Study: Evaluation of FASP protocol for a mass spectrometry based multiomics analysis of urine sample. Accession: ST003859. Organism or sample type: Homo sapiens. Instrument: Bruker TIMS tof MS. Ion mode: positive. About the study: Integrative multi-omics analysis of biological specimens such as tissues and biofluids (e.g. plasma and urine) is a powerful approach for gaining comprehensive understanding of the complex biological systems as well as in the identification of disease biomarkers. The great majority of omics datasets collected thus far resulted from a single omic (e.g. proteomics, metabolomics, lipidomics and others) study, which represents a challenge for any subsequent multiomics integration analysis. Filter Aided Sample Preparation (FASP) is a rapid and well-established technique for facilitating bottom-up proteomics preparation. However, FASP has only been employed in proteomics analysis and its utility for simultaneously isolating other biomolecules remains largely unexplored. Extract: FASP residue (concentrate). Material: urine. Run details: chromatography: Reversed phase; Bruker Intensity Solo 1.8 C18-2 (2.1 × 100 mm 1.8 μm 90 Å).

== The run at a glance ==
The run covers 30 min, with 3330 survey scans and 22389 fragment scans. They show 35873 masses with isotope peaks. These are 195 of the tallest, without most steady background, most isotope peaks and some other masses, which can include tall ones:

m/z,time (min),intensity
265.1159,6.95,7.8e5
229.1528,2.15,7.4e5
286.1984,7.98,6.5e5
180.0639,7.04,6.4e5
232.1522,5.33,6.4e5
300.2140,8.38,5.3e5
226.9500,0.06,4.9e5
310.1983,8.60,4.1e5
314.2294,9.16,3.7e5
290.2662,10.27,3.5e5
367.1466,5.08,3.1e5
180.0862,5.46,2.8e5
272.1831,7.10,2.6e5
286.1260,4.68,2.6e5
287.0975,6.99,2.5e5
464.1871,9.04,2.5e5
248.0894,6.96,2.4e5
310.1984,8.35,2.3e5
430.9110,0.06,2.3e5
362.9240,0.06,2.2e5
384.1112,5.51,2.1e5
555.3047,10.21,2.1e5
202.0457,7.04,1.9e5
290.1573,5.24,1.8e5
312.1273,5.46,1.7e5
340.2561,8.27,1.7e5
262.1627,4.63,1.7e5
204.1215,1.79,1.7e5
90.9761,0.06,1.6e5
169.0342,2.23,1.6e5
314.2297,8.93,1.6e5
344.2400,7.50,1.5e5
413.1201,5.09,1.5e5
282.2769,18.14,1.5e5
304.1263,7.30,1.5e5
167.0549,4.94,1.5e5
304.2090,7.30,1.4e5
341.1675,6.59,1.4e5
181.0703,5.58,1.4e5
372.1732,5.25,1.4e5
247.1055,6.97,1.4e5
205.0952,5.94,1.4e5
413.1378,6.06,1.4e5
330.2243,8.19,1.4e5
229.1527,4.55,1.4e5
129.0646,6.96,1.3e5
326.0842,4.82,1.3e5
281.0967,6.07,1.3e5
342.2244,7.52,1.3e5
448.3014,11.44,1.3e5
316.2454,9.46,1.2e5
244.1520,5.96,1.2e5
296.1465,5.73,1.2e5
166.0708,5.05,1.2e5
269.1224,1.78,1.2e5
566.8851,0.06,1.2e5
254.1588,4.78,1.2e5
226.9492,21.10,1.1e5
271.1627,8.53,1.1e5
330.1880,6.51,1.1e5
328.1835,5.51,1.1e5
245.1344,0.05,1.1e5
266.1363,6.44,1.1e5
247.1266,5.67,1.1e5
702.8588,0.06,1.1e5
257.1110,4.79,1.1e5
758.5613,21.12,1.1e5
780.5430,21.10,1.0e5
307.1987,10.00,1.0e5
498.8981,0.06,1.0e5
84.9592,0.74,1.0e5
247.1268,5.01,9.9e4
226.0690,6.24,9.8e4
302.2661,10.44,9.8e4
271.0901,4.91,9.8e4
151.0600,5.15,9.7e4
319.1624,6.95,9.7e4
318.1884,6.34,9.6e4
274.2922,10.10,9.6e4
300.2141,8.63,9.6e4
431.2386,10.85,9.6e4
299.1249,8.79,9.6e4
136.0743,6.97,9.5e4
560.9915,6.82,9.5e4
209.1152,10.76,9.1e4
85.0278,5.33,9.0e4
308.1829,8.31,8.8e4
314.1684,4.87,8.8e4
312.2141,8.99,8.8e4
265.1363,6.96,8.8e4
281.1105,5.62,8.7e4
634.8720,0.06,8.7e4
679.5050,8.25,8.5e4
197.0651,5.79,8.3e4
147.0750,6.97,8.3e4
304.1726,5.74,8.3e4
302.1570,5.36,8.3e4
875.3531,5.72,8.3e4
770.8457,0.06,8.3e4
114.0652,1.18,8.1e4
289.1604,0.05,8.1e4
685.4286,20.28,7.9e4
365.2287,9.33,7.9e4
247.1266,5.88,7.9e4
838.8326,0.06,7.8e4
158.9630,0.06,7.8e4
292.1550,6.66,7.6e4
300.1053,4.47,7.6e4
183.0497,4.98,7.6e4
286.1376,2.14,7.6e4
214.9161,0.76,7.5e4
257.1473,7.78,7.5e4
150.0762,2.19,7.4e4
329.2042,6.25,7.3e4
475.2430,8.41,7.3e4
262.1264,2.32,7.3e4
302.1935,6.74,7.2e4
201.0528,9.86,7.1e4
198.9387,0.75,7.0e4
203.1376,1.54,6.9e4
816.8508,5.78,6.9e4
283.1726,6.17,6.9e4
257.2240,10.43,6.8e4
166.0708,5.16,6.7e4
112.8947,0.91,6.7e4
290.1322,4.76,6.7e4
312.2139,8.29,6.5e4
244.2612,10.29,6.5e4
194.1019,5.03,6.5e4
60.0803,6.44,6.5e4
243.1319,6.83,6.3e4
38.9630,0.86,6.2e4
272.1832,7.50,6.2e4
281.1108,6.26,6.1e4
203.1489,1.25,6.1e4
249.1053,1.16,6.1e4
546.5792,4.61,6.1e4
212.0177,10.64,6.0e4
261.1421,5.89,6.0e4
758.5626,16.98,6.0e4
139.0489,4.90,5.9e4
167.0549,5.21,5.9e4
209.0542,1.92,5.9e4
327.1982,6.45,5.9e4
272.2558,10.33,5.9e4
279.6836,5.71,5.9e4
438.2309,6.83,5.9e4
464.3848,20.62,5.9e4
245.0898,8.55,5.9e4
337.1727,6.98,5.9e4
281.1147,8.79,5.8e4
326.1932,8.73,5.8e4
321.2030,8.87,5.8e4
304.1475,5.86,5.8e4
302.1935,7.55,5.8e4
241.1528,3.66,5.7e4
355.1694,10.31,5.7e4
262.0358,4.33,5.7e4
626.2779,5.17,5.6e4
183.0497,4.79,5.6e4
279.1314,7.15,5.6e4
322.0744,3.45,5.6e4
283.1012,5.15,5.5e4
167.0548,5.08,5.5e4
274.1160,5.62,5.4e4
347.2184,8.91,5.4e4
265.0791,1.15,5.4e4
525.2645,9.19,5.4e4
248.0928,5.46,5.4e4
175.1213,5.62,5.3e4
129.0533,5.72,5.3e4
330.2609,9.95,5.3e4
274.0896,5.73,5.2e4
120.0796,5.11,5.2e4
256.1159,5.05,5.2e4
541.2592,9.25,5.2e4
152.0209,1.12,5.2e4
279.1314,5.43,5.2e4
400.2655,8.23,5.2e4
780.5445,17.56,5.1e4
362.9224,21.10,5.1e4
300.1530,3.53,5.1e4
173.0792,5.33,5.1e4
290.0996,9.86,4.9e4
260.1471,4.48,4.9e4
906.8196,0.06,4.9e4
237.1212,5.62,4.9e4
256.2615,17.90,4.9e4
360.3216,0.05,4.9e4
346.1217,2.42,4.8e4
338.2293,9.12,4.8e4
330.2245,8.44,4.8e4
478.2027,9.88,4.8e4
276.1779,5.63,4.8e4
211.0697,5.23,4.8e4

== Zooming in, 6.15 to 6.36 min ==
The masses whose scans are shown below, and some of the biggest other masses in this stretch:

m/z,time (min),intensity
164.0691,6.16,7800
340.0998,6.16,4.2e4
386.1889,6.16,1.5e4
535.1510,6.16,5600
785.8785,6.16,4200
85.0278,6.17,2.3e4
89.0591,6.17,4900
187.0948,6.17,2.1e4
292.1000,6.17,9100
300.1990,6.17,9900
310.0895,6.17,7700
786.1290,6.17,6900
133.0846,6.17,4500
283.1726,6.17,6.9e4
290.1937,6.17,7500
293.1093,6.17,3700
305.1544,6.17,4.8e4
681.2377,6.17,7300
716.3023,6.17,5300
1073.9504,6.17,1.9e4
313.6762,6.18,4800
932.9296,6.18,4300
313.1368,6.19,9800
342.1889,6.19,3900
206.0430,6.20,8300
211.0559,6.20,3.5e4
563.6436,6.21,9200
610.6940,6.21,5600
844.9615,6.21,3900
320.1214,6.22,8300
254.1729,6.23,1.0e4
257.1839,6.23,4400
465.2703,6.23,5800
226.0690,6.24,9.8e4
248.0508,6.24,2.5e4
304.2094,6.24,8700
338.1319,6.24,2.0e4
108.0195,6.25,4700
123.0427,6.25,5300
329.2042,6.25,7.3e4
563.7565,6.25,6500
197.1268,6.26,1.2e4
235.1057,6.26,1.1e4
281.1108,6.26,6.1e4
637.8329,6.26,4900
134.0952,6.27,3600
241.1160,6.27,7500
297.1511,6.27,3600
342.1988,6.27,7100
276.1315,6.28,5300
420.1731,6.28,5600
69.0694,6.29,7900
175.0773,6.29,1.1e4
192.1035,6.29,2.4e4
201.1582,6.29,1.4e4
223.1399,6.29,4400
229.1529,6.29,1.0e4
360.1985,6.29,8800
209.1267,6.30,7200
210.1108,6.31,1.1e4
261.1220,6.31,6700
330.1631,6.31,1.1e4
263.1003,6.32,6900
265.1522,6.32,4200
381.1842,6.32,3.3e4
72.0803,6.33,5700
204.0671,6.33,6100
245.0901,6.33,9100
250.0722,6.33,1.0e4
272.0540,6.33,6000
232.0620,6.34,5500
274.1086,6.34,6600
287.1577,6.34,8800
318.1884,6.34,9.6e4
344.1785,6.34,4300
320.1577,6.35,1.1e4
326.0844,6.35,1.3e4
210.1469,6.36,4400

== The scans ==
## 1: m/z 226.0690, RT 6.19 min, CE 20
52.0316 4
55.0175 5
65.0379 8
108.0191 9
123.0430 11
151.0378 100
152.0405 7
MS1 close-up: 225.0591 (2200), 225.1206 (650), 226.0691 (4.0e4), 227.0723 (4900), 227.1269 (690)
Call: Ion formula C10H12NO5+; adduct and structure open. Estimated probability 0.99. Class: Carboxylic acids and derivatives.
Assigned peaks:
  55.0175 C3H3O+ loss of C7H9NO4
  65.0379 C5H5+ loss of C5H7NO5
  123.0430 C7H7O2+ loss of C3H5NO3
  151.0378 C8H7O3+ loss of C2H5NO2

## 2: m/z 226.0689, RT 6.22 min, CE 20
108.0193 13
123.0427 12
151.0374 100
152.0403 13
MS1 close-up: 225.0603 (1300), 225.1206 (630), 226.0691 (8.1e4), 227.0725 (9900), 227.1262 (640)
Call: Ion formula C10H12NO5+; adduct and structure open. Estimated probability 0.97. Class: Carboxylic acids and derivatives.
Assigned peaks:
  108.0193 C6H4O2+•
  123.0427 C7H7O2+ loss of C3H5NO3
  151.0374 C8H7O3+ loss of C2H5NO2

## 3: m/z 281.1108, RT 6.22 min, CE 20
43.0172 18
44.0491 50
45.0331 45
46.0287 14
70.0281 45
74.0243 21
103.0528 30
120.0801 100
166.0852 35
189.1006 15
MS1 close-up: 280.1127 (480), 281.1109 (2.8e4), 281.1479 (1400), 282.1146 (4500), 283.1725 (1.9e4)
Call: Ion C13H17N2O5+, likely [M+H]+ of C13H16N2O5; structure open. Estimated probability 0.98.
Possible structures for C13H16N2O5 [M+H]+ (probability):
  beta-aspartyl-phenylalanine, NC(CC(=O)NC(Cc1ccccc1)C(=O)O)C(=O)O 0.45
  not listed 0.55
Assigned peaks:
  43.0172 C2H3O+
  44.0491 C2H6N+
  45.0331 C2H5O+
  46.0287 CH4NO+
  70.0281 C3H4NO+
  103.0528 C8H7+ loss of C5H10N2O5
  120.0801 C8H10N+ loss of C5H7NO5
  166.0852 C9H12NO2+ loss of C4H5NO3
  189.1006 C11H13N2O+ loss of C2H4O4

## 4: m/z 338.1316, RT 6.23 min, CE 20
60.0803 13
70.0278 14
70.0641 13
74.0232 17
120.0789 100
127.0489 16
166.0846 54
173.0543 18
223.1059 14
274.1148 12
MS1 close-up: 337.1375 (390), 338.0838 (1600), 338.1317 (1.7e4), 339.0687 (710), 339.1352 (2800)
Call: Tentative composition C15H20N3O6+. Estimated probability 0.79.
Possible structures for C15H19N3O6 [M+H]+ (probability):
  Asp-Gly-Phe, NC(CC(=O)O)C(=O)NCC(=O)NC(Cc1ccccc1)C(=O)O 0.19
  Gly-Asp-Phe, NCC(=O)NC(CC(=O)O)C(=O)NC(Cc1ccccc1)C(=O)O 0.08
  not listed 0.73
Assigned peaks:
  60.0803 C3H10N+
  70.0278 C3H4NO+
  70.0641 C4H8N+
  74.0232 C2H4NO2+
  120.0789 C8H10N+
  127.0489 C5H7N2O2+
  166.0846 C9H12NO2+ loss of C6H8N2O4
  173.0543 C6H9N2O4+ loss of C9H11NO2
  223.1059 C11H15N2O3+ loss of C4H5NO3
  274.1148 C11H18N2O6+•

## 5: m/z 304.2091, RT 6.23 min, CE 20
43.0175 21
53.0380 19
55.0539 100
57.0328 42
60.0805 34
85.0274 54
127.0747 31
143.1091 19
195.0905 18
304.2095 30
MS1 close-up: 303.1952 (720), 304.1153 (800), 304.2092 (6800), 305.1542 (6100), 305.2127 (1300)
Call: CAR 8:0;O, C15H29NO5, [M+H]+; acylcarnitine by its class-specific fragments. Only the carbons, unsaturation and extra oxygens of the chain are known.
Assigned peaks:
  43.0175 C2H3O+
  53.0380 C4H5+
  55.0539 C4H7+
  57.0328 C3H5O+
  60.0805 C3H10N+
  85.0274 C4H5O2+
  127.0747 C7H11O2+ loss of C8H19NO3
  304.2095 C15H30NO5+ precursor

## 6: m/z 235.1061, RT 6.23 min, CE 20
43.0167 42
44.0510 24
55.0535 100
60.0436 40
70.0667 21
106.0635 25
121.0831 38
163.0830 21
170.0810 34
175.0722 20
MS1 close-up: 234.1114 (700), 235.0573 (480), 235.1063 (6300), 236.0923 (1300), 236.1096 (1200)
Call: Tentative composition C12H15N2O3+. A better scan would help confirm this.

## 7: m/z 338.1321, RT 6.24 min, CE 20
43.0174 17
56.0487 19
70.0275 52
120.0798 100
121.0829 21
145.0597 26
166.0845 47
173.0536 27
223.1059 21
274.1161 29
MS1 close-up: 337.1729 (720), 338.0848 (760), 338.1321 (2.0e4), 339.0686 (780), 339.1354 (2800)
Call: Tentative composition C15H20N3O6+. Estimated probability 0.54.
Assigned peaks:
  43.0174 C2H3O+
  56.0487 C3H6N+
  70.0275 C3H4NO+
  120.0798 C8H10N+
  145.0597 C5H9N2O3+ loss of C10H11NO3
  166.0845 C9H12NO2+ loss of C6H8N2O4
  173.0536 C6H9N2O4+ loss of C9H11NO2
  223.1059 C11H15N2O3+ loss of C4H5NO3
  274.1161 C14H16N3O3+ loss of CH2O2 + H2O

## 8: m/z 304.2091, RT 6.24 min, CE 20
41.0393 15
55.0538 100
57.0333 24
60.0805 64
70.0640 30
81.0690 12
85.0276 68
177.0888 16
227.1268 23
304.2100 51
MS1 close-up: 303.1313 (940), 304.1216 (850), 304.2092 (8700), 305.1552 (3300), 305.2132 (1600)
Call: [M+H]+ of CAR 8:0;O, C15H29NO5 (rule-based lipid annotation).
Assigned peaks:
  55.0538 C4H7+
  57.0333 C3H5O+
  60.0805 C3H10N+
  70.0640 C4H8N+
  81.0690 C6H9+
  85.0276 C4H5O2+
  227.1268 C12H19O4+
  304.2100 C15H30NO5+ precursor

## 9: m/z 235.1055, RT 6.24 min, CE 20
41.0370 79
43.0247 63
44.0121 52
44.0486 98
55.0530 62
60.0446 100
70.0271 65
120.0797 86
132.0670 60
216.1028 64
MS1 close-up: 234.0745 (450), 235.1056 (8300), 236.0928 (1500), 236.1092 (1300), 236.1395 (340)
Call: Tentative composition C12H15N2O3+. Much of the strong signal is not assigned to this ion.

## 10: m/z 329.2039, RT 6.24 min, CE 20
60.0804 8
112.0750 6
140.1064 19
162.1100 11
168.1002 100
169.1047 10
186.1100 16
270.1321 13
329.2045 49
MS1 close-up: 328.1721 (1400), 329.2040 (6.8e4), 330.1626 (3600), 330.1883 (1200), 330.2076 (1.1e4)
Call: Ion C16H29N2O5+, likely [M+H]+ of C16H28N2O5; structure open. Estimated probability 0.73.
Possible structures for C16H28N2O5 [M+H]+ (probability):
  C[N+](C)(C)CC(CC(=O)[O-])OC(=O)CCC(=O)N1CCCCC1 (in silico) 0.21
  not listed 0.79
Assigned peaks:
  60.0804 C3H10N+
  112.0750 C6H10NO+
  140.1064 C8H14NO+ loss of C8H15NO4
  168.1002 C9H14NO2+ loss of C7H15NO3
  270.1321 C13H20NO5+ loss of C3H9N
  329.2045 C16H29N2O5+ precursor

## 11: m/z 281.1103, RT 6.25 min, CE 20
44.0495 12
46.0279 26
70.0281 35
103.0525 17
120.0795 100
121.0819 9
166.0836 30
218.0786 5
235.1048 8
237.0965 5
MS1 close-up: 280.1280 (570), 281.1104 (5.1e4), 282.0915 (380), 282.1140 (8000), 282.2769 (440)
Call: Ion C13H17N2O5+, likely [M+H]+ of C13H16N2O5; structure open. Estimated probability 0.96.
Possible structures for C13H16N2O5 [M+H]+ (probability):
  beta-aspartyl-phenylalanine, NC(CC(=O)NC(Cc1ccccc1)C(=O)O)C(=O)O 0.45
  not listed 0.55
Assigned peaks:
  44.0495 C2H6N+
  46.0279 CH4NO+
  70.0281 C3H4NO+
  103.0525 C8H7+ loss of C5H10N2O5
  120.0795 C8H10N+ loss of C5H7NO5
  218.0786 C12H12NO3+ loss of CH5NO2

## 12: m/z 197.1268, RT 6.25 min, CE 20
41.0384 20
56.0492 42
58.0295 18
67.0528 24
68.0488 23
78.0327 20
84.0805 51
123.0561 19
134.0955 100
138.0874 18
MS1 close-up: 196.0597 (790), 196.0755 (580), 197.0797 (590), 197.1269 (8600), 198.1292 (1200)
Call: Tentatively alpha-Amino-1H-pyrrole-1-hexanoic acid, NC(CCCCn1cccc1)C(=O)O (C10H16N2O2, [M+H]+). Estimated probability 0.69.
Possible structures for C10H16N2O2 [M+H]+ (probability):
  alpha-Amino-1H-pyrrole-1-hexanoic acid, NC(CCCCn1cccc1)C(=O)O 0.69
  not listed 0.31
Assigned peaks:
  41.0384 C3H5+ loss of C7H12N2O2
  56.0492 C3H6N+ loss of C7H11NO2
  67.0528 C5H7+ loss of C5H10N2O2
  68.0488 C4H6N+ loss of C6H11NO2
  78.0327 C5H4N+ loss of C5H13NO2
  84.0805 C5H10N+ loss of C5H7NO2
  134.0955 C9H12N+ loss of CH5NO2

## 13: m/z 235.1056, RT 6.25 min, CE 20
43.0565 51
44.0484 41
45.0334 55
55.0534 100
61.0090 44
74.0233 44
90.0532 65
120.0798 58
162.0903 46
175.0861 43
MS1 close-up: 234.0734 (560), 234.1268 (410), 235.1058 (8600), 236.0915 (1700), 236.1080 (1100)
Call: Tentative composition C12H15N2O3+. Estimated probability 0.81.
Assigned peaks:
  44.0484 C2H6N+ loss of C10H9NO3
  45.0334 C2H5O+ loss of C10H10N2O2
  55.0534 C4H7+ loss of C8H8N2O3
  74.0233 C2H4NO2+ loss of C10H11NO
  120.0798 C8H10N+ loss of C4H5NO3
  162.0903 C10H12NO+ loss of C2H3NO2
  175.0861 C10H11N2O+ loss of C2H4O2

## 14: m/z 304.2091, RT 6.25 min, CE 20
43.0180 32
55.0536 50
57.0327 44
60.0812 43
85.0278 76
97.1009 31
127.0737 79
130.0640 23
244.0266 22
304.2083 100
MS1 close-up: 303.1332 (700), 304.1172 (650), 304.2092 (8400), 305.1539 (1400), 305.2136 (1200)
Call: Fragments are those of a acylcarnitine. Mass fits CAR 8:0;O, C15H29NO5, as [M+H]+. The places of the oxygens and of any double bond are not determined.
Assigned peaks:
  43.0180 C2H3O+
  55.0536 C4H7+
  57.0327 C3H5O+
  60.0812 C3H10N+
  85.0278 C4H5O2+
  97.1009 C7H13+
  127.0737 C7H11O2+ loss of C8H19NO3
  130.0640 C9H8N+
  304.2083 C15H30NO5+ precursor

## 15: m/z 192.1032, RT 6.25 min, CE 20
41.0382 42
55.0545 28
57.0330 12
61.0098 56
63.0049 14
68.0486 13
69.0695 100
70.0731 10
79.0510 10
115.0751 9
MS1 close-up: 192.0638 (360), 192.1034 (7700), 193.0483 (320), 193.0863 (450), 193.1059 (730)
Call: Ion C8H18NO2S+, likely [M+H]+ of C8H17NO2S; structure open. Estimated probability 0.72.
Possible structures for C8H17NO2S [M+H]+ (probability):
  6-(2-aminoethylsulfanyl)hexanoic acid, NCCSCCCCCC(=O)O 0.23
  O=C(O)CCCCCNCCS (in silico) 0.13
  not listed 0.64
Assigned peaks:
  41.0382 C3H5+ loss of C5H13NO2S
  55.0545 C4H7+ loss of C4H11NO2S
  57.0330 C3H5O+ loss of C5H13NOS
  61.0098 C2H5S+ loss of C6H13NO2
  68.0486 C4H6N+
  69.0695 C5H9+ loss of C3H9NO2S
  115.0751 C6H11O2+ loss of C2H7NS

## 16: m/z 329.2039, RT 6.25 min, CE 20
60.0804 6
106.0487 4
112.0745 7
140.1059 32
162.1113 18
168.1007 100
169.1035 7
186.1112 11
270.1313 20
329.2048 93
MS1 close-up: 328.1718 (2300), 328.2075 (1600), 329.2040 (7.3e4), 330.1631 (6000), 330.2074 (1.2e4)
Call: Ion C16H29N2O5+, likely [M+H]+ of C16H28N2O5; structure open. Estimated probability 0.73.
Possible structures for C16H28N2O5 [M+H]+ (probability):
  C[N+](C)(C)CC(CC(=O)[O-])OC(=O)CCC(=O)N1CCCCC1 (in silico) 0.21
  not listed 0.79
Assigned peaks:
  60.0804 C3H10N+
  106.0487 C3H8NO3+
  112.0745 C6H10NO+
  140.1059 C8H14NO+ loss of C8H15NO4
  162.1113 C7H16NO3+ loss of C9H13NO2
  168.1007 C9H14NO2+ loss of C7H15NO3
  186.1112 C9H16NO3+ loss of C7H13NO2
  270.1313 C13H20NO5+ loss of C3H9N
  329.2048 C16H29N2O5+ precursor

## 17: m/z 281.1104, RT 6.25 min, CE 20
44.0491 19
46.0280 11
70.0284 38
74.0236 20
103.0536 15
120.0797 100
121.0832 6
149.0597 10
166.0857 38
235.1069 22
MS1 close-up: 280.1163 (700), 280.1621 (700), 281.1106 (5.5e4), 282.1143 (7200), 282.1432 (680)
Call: Tentatively beta-aspartyl-phenylalanine, NC(CC(=O)NC(Cc1ccccc1)C(=O)O)C(=O)O (C13H16N2O5, [M+H]+). Estimated probability 0.59.
Possible structures for C13H16N2O5 [M+H]+ (probability):
  beta-aspartyl-phenylalanine, NC(CC(=O)NC(Cc1ccccc1)C(=O)O)C(=O)O 0.59
  Asp-Phe, NC(CC(=O)O)C(=O)NC(Cc1ccccc1)C(=O)O 0.05
  not listed 0.36
Assigned peaks:
  44.0491 C2H6N+
  46.0280 CH4NO+
  70.0284 C3H4NO+
  74.0236 C2H4NO2+
  103.0536 C8H7+ loss of C5H10N2O5
  120.0797 C8H10N+ loss of C5H7NO5
  166.0857 C9H12NO2+ loss of C4H5NO3
  235.1069 C12H15N2O3+ loss of CH2O2

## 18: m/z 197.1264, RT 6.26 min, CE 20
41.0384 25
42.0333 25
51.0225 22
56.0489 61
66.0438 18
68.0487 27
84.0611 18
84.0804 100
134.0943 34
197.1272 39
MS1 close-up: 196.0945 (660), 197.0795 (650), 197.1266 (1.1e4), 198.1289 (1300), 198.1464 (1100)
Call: Tentative composition C10H17N2O2+. Estimated probability 0.83.
Assigned peaks:
  41.0384 C3H5+ loss of C7H12N2O2
  42.0333 C2H4N+ loss of C8H13NO2
  51.0225 C4H3+ loss of C6H14N2O2
  56.0489 C3H6N+ loss of C7H11NO2
  68.0487 C4H6N+ loss of C6H11NO2
  84.0804 C5H10N+ loss of C5H7NO2
  197.1272 C10H17N2O2+ precursor

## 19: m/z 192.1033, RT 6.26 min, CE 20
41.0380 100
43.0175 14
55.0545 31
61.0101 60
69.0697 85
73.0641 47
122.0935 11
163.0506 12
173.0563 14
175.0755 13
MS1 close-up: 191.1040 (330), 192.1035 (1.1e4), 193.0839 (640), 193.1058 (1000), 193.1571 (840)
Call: Tentative composition C8H18NO2S+. Estimated probability 0.85.
Assigned peaks:
  41.0380 C3H5+ loss of C5H13NO2S
  43.0175 C2H3O+ loss of C6H15NOS
  55.0545 C4H7+ loss of C4H11NO2S
  61.0101 C2H5S+ loss of C6H13NO2
  69.0697 C5H9+ loss of C3H9NO2S
  73.0641 C4H9O+ loss of C4H9NOS

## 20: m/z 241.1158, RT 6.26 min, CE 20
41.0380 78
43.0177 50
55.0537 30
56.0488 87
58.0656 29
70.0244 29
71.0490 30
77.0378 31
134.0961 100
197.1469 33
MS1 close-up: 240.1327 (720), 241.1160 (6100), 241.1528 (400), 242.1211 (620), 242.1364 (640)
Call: Tentative composition C11H17N2O4+. Estimated probability 0.57.
Assigned peaks:
  41.0380 C3H5+
  43.0177 C2H3O+ loss of C9H14N2O3
  55.0537 C4H7+ loss of C7H10N2O4
  56.0488 C3H6N+ loss of C8H11NO4
  58.0656 C3H8N+ loss of C8H9NO4
  71.0490 C4H7O+ loss of C7H10N2O3
  77.0378 C6H5+ loss of C5H12N2O4
  134.0961 C9H12N+ loss of C2H5NO4

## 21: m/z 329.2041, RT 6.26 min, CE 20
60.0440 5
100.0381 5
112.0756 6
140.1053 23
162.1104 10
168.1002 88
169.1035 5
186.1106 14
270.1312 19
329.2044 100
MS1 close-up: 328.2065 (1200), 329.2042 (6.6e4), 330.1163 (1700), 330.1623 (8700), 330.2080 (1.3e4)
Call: Ion C16H29N2O5+, likely [M+H]+ of C16H28N2O5; structure open. Estimated probability 0.72.
Possible structures for C16H28N2O5 [M+H]+ (probability):
  C[N+](C)(C)CC(CC(=O)[O-])OC(=O)CCC(=O)N1CCCCC1 (in silico) 0.21
  not listed 0.79
Assigned peaks:
  60.0440 C2H6NO+
  100.0381 C4H6NO2+
  112.0756 C6H10NO+
  140.1053 C8H14NO+ loss of C8H15NO4
  162.1104 C7H16NO3+ loss of C9H13NO2
  168.1002 C9H14NO2+ loss of C7H15NO3
  186.1106 C9H16NO3+ loss of C7H13NO2
  270.1312 C13H20NO5+ loss of C3H9N
  329.2044 C16H29N2O5+ precursor

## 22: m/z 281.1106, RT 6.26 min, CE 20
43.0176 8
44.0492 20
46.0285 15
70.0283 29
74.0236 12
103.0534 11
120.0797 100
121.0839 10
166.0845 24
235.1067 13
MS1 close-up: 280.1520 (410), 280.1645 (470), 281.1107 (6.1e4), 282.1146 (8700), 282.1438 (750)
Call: Ion C13H17N2O5+, likely [M+H]+ of C13H16N2O5; structure open. Estimated probability 0.98.
Possible structures for C13H16N2O5 [M+H]+ (probability):
  beta-aspartyl-phenylalanine, NC(CC(=O)NC(Cc1ccccc1)C(=O)O)C(=O)O 0.45
  not listed 0.55
Assigned peaks:
  43.0176 C2H3O+
  44.0492 C2H6N+
  46.0285 CH4NO+
  70.0283 C3H4NO+
  74.0236 C2H4NO2+
  103.0534 C8H7+ loss of C5H10N2O5
  120.0797 C8H10N+ loss of C5H7NO5
  166.0845 C9H12NO2+ loss of C4H5NO3
  235.1067 C12H15N2O3+ loss of CH2O2

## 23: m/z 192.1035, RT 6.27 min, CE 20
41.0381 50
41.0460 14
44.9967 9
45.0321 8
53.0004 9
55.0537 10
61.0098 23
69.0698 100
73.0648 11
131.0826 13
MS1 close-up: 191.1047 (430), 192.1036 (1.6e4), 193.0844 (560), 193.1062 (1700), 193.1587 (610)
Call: Tentative composition C8H18NO2S+. A better scan would help confirm this. Estimated probability 0.84.
Assigned peaks:
  41.0381 C3H5+ loss of C5H13NO2S
  44.9967 CHO2+ loss of C7H17NS
  55.0537 C4H7+ loss of C4H11NO2S
  61.0098 C2H5S+ loss of C6H13NO2
  69.0698 C5H9+ loss of C3H9NO2S
  73.0648 C4H9O+ loss of C4H9NOS

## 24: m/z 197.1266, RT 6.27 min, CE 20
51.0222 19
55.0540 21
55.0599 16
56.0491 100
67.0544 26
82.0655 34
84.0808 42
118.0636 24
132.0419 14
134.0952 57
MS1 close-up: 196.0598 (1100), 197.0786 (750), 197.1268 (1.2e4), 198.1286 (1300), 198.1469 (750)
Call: Ion formula C10H17N2O2+; adduct and structure open. Estimated probability 0.97.
Assigned peaks:
  51.0222 C4H3+ loss of C6H14N2O2
  55.0540 C4H7+ loss of C6H10N2O2
  56.0491 C3H6N+ loss of C7H11NO2
  67.0544 C5H7+ loss of C5H10N2O2
  82.0655 C5H8N+ loss of C5H9NO2
  84.0808 C5H10N+ loss of C5H7NO2
  118.0636 C8H8N+
  134.0952 C9H12N+ loss of CH5NO2

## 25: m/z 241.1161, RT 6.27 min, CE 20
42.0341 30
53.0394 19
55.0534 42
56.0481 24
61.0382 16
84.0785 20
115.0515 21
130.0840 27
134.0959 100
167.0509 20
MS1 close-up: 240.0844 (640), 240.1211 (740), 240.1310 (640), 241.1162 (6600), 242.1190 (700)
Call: By mass alone: 134.0959 C9H12N+, 55.0534 C4H7+. Tentative formulas, best first: C11H17N2O4+ 0.16. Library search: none.

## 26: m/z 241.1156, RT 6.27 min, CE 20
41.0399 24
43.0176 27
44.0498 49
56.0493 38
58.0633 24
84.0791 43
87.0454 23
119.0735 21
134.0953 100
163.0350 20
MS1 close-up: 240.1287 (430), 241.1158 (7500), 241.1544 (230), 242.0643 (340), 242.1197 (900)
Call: By mass alone: 134.0953 C9H12N+, 56.0493 C3H6N+, 43.0176 C2H3O+. No formula scored well. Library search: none.

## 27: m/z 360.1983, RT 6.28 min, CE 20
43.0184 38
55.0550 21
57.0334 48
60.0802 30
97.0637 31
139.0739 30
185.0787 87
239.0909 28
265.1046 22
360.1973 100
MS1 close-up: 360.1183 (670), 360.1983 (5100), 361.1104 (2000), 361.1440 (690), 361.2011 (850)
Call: Tentative composition C17H30NO7+. Estimated probability 0.57.
Assigned peaks:
  43.0184 C2H3O+
  57.0334 C3H5O+
  60.0802 C3H10N+
  97.0637 C6H9O+
  139.0739 C8H11O2+
  185.0787 C9H13O4+ loss of C8H17NO3
  265.1046 C14H17O5+
  360.1973 C17H30NO7+ precursor

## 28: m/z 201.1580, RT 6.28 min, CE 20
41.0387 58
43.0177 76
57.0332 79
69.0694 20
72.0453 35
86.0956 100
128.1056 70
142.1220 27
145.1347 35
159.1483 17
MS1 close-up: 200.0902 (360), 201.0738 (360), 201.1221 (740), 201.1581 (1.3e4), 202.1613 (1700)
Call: [M+H]+ of C10H20N2O2; a weak lead is CCC(=O)NCCCCCNC(C)=O or something close to it. This structure is predicted, not taken from a compound database. Estimated probability 0.84. Class: Carboxylic acids and derivatives.
Assigned peaks:
  41.0387 C3H5+ loss of C7H16N2O2
  43.0177 C2H3O+ loss of C8H18N2O
  57.0332 C3H5O+ loss of C7H16N2O
  69.0694 C5H9+ loss of C5H12N2O2
  86.0956 C5H12N+ loss of C5H9NO2
  128.1056 C7H14NO+ loss of C3H7NO
  142.1220 C8H16NO+ loss of C2H5NO
  159.1483 C8H19N2O+ loss of C2H2O

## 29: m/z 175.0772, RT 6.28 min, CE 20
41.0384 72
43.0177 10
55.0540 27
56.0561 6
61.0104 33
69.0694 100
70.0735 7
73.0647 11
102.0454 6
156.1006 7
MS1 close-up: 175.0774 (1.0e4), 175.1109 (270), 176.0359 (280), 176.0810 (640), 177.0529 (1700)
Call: Appears at about the same time as scan 15, and the two masses fit one molecule, C8H17NO2S, as [M+H]+ there and [M+H-NH3]+ here. The ion is then C8H15O2S+.
Assigned peaks:
  41.0384 C3H5+ loss of C5H10O2S
  43.0177 C2H3O+ loss of C6H12OS
  55.0540 C4H7+ loss of C4H8O2S
  61.0104 C2H5S+ loss of C6H10O2
  69.0694 C5H9+ loss of C3H6O2S
  73.0647 C4H9O+ loss of C4H6OS

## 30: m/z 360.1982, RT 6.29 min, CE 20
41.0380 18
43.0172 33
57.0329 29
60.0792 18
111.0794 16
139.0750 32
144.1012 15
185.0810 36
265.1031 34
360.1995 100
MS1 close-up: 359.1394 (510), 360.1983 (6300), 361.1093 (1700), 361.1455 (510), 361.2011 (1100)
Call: Tentative composition C17H30NO7+. A better scan would help confirm this. Estimated probability 0.77.
Assigned peaks:
  41.0380 C3H5+
  43.0172 C2H3O+
  57.0329 C3H5O+
  111.0794 C7H11O+
  139.0750 C8H11O2+
  144.1012 C7H14NO2+
  360.1995 C17H30NO7+ precursor

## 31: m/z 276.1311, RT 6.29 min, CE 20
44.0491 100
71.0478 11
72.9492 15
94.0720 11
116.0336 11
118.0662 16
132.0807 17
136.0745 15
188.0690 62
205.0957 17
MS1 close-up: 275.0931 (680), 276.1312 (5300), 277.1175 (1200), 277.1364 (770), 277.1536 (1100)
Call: Tentative composition C14H18N3O3+. Estimated probability 0.57.
Possible structures for C14H17N3O3 [M+H]+ (probability):
  Alanyl-tryptophan, CC(N)C(=O)NC(Cc1c[nH]c2ccccc12)C(=O)O 0.20
  tryptophylalanine, CC(NC(=O)C(N)Cc1c[nH]c2ccccc12)C(=O)O 0.07
  not listed 0.73
Assigned peaks:
  44.0491 C2H6N+
  71.0478 C4H7O+
  116.0336 C4H6NO3+ loss of C10H12N2
  132.0807 C9H10N+ loss of C5H8N2O3
  136.0745 C8H10NO+ loss of C6H8N2O2
  188.0690 C11H10NO2+ loss of C3H8N2O
  205.0957 C11H13N2O2+ loss of C3H5NO

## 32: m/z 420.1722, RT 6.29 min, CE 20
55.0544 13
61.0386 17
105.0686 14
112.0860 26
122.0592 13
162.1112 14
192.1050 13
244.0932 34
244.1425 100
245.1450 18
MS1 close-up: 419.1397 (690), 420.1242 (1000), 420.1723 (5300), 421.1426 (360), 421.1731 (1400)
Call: Mass differences fit C6H8O6 to 244.1425. By mass alone: 162.1112 C7H16NO3+, 122.0592 C7H8NO+, 112.0860 C5H10N3+, 105.0686 C8H9+. No formula scored well. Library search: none.

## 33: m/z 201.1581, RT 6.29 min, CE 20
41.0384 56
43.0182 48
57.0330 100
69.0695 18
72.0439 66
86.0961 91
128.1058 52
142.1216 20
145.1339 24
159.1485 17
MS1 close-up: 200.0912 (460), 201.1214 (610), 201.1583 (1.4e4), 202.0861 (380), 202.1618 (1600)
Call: [M+H]+ of C10H20N2O2; a weak lead is CCC(=O)NCCCCCNC(C)=O or something close to it. This structure is predicted, not taken from a compound database. Estimated probability 0.85. Class: Carboxylic acids and derivatives.
Assigned peaks:
  41.0384 C3H5+ loss of C7H16N2O2
  43.0182 C2H3O+ loss of C8H18N2O
  57.0330 C3H5O+ loss of C7H16N2O
  69.0695 C5H9+ loss of C5H12N2O2
  72.0439 C3H6NO+ loss of C7H15NO
  86.0961 C5H12N+ loss of C5H9NO2
  128.1058 C7H14NO+ loss of C3H7NO
  142.1216 C8H16NO+ loss of C2H5NO
  159.1485 C8H19N2O+ loss of C2H2O

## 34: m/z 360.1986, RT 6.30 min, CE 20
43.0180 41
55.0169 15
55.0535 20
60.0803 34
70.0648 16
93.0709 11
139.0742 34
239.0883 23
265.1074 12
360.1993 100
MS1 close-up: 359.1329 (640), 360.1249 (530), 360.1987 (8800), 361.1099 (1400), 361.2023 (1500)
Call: Tentative composition C17H30NO7+. A better scan would help confirm this. Estimated probability 0.77.
Assigned peaks:
  43.0180 C2H3O+
  55.0169 C3H3O+
  55.0535 C4H7+
  60.0803 C3H10N+
  70.0648 C4H8N+
  139.0742 C8H11O2+
  360.1993 C17H30NO7+ precursor

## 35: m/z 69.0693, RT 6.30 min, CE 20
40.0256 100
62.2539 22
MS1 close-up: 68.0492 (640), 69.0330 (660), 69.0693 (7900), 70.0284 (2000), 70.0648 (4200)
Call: Elutes with scan 28, which has this ion among its fragments, so it may be a piece broken off in the ion source. From this scan alone: Tentative composition C5H9+. Possibly formed in the source. Much of the strong signal is not assigned to this ion.

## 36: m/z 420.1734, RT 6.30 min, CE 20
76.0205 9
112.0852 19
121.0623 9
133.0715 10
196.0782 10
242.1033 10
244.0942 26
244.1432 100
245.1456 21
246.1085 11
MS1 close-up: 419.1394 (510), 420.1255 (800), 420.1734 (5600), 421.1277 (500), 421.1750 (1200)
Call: Mass differences fit C6H8O6 to 244.1432. No formula scored well. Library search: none.

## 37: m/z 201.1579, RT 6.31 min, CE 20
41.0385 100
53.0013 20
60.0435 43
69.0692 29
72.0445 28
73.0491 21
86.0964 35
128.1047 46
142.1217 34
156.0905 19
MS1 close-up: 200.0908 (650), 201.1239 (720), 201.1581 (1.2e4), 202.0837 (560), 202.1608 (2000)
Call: [M+H]+ of C10H20N2O2; a weak lead is CCC(=O)NCCCCCNC(C)=O or something close to it. This structure is predicted, not taken from a compound database. Estimated probability 0.81. Class: Carboxylic acids and derivatives.
Assigned peaks:
  41.0385 C3H5+ loss of C7H16N2O2
  53.0013 C3HO+
  60.0435 C2H6NO+ loss of C8H15NO
  69.0692 C5H9+ loss of C5H12N2O2
  72.0445 C3H6NO+ loss of C7H15NO
  86.0964 C5H12N+ loss of C5H9NO2
  142.1217 C8H16NO+ loss of C2H5NO

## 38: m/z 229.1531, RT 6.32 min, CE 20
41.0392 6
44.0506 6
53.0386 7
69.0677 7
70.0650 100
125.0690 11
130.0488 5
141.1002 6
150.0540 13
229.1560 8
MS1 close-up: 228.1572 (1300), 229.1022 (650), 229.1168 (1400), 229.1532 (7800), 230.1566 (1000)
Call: Tentative composition C11H21N2O3+. Estimated probability 0.54. Class: Carboxylic acids and derivatives.
Assigned peaks:
  41.0392 C3H5+ loss of C8H16N2O3
  53.0386 C4H5+ loss of C7H16N2O3
  70.0650 C4H8N+ loss of C7H13NO3
  130.0488 C5H8NO3+ loss of C6H13N
  141.1002 C7H13N2O+ loss of C4H8O2

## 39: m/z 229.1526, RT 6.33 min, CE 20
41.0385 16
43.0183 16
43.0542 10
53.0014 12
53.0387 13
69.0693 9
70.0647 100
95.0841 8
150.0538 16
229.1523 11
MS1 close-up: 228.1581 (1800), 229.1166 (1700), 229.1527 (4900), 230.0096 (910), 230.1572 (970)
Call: Tentative composition C11H21N2O3+. Estimated probability 0.80. Class: Carboxylic acids and derivatives.
Assigned peaks:
  41.0385 C3H5+ loss of C8H16N2O3
  43.0183 C2H3O+ loss of C9H18N2O2
  43.0542 C3H7+ loss of C8H14N2O3
  53.0014 C3HO+ loss of C8H20N2O2
  53.0387 C4H5+ loss of C7H16N2O3
  69.0693 C5H9+ loss of C6H12N2O3
  70.0647 C4H8N+ loss of C7H13NO3
  95.0841 C7H11+ loss of C4H10N2O3
  229.1523 C11H21N2O3+ precursor

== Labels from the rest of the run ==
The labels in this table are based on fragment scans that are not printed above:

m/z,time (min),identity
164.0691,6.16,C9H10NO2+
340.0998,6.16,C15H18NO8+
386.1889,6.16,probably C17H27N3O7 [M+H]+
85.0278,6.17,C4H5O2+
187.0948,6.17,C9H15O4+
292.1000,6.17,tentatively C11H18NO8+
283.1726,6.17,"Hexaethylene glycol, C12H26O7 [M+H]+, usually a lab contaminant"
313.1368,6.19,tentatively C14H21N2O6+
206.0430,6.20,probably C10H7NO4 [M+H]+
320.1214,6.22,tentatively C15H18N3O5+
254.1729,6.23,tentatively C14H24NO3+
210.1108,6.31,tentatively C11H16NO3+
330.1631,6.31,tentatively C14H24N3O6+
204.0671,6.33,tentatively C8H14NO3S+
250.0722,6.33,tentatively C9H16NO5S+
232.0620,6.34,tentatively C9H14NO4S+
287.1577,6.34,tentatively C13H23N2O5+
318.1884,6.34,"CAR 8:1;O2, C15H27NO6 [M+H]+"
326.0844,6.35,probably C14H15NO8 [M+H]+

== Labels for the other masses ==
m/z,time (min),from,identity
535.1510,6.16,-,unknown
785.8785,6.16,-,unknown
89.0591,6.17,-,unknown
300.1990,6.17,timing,"probably [M+NH4]+ of the molecule that gives 283.1726 (Hexaethylene glycol), usually a lab contaminant"
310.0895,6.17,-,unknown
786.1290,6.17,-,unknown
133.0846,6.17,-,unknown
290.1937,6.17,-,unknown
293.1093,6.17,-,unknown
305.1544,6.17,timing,"probably [M+Na]+ of the molecule that gives 283.1726 (Hexaethylene glycol), usually a lab contaminant"
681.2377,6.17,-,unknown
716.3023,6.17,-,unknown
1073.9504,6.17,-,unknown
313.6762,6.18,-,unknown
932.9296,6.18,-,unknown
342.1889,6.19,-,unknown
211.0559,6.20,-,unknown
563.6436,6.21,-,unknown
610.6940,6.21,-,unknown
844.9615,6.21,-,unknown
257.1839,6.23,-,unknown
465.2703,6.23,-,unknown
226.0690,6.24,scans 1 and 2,C10H12NO5+
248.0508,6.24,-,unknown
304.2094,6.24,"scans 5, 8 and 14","CAR 8:0;O, C15H29NO5 [M+H]+"
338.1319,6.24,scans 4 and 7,tentatively C15H20N3O6+
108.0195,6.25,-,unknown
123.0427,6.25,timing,probably an in-source fragment of the molecule that gives 226.0690 (C10H12NO5+)
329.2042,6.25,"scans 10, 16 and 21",probably C16H28N2O5 [M+H]+
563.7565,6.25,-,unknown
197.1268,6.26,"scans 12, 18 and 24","tentatively alpha-Amino-1H-pyrrole-1-hexanoic acid, C10H16N2O2 [M+H]+"
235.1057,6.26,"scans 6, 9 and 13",tentatively C12H15N2O3+
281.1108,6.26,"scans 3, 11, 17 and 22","tentatively beta-aspartyl-phenylalanine, C13H16N2O5 [M+H]+"
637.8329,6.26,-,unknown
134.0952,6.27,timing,probably an in-source fragment of the molecule that gives 197.1268 (tentatively alpha-Amino-1H-pyrrole-1-hexanoic acid)
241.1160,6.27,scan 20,tentatively C11H17N2O4+
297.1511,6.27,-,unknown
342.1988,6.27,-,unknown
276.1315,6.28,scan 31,tentatively C14H18N3O3+
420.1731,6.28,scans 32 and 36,unknown
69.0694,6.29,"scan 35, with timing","C5H9+, probably an in-source fragment of the molecule that gives 201.1582 (tentatively CCC(=O)NCCCCCNC(C)=O or an isomer)"
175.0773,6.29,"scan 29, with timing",probably [M+H-NH3]+ of the molecule that gives 192.1035 (C8H17NO2S)
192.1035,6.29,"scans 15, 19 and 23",probably C8H17NO2S [M+H]+
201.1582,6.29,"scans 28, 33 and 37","tentatively CCC(=O)NCCCCCNC(C)=O or an isomer, C10H20N2O2 [M+H]+"
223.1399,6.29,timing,probably [M+Na]+ of the molecule that gives 201.1582 (tentatively CCC(=O)NCCCCCNC(C)=O or an isomer)
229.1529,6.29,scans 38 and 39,tentatively C11H21N2O3+
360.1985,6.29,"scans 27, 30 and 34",tentatively C17H30NO7+
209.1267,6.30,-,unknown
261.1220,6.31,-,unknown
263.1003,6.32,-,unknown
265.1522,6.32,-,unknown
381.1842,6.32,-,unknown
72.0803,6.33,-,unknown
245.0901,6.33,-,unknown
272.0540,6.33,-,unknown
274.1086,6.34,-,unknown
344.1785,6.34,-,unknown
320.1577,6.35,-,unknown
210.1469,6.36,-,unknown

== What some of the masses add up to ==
- At 6.17 min, 3 masses probably come from one molecule, Hexaethylene glycol (C12H26O7), usually a lab contaminant: 283.1726 [M+H]+, 305.1544 [M+Na]+ and 300.1990 [M+NH4]+.
- At 6.26 min, 2 masses probably come from one molecule, tentatively alpha-Amino-1H-pyrrole-1-hexanoic acid (C10H16N2O2): 197.1268 [M+H]+ and 134.0952 fragment.
- At 6.29 min, 3 masses probably come from one molecule, tentatively CCC(=O)NCCCCCNC(C)=O or an isomer (C10H20N2O2): 201.1582 [M+H]+, 223.1399 [M+Na]+ and 69.0694 fragment.
- At 6.29 min, 2 masses probably come from one molecule, C8H17NO2S: 192.1035 [M+H]+ and 175.0773 [M+H-NH3]+.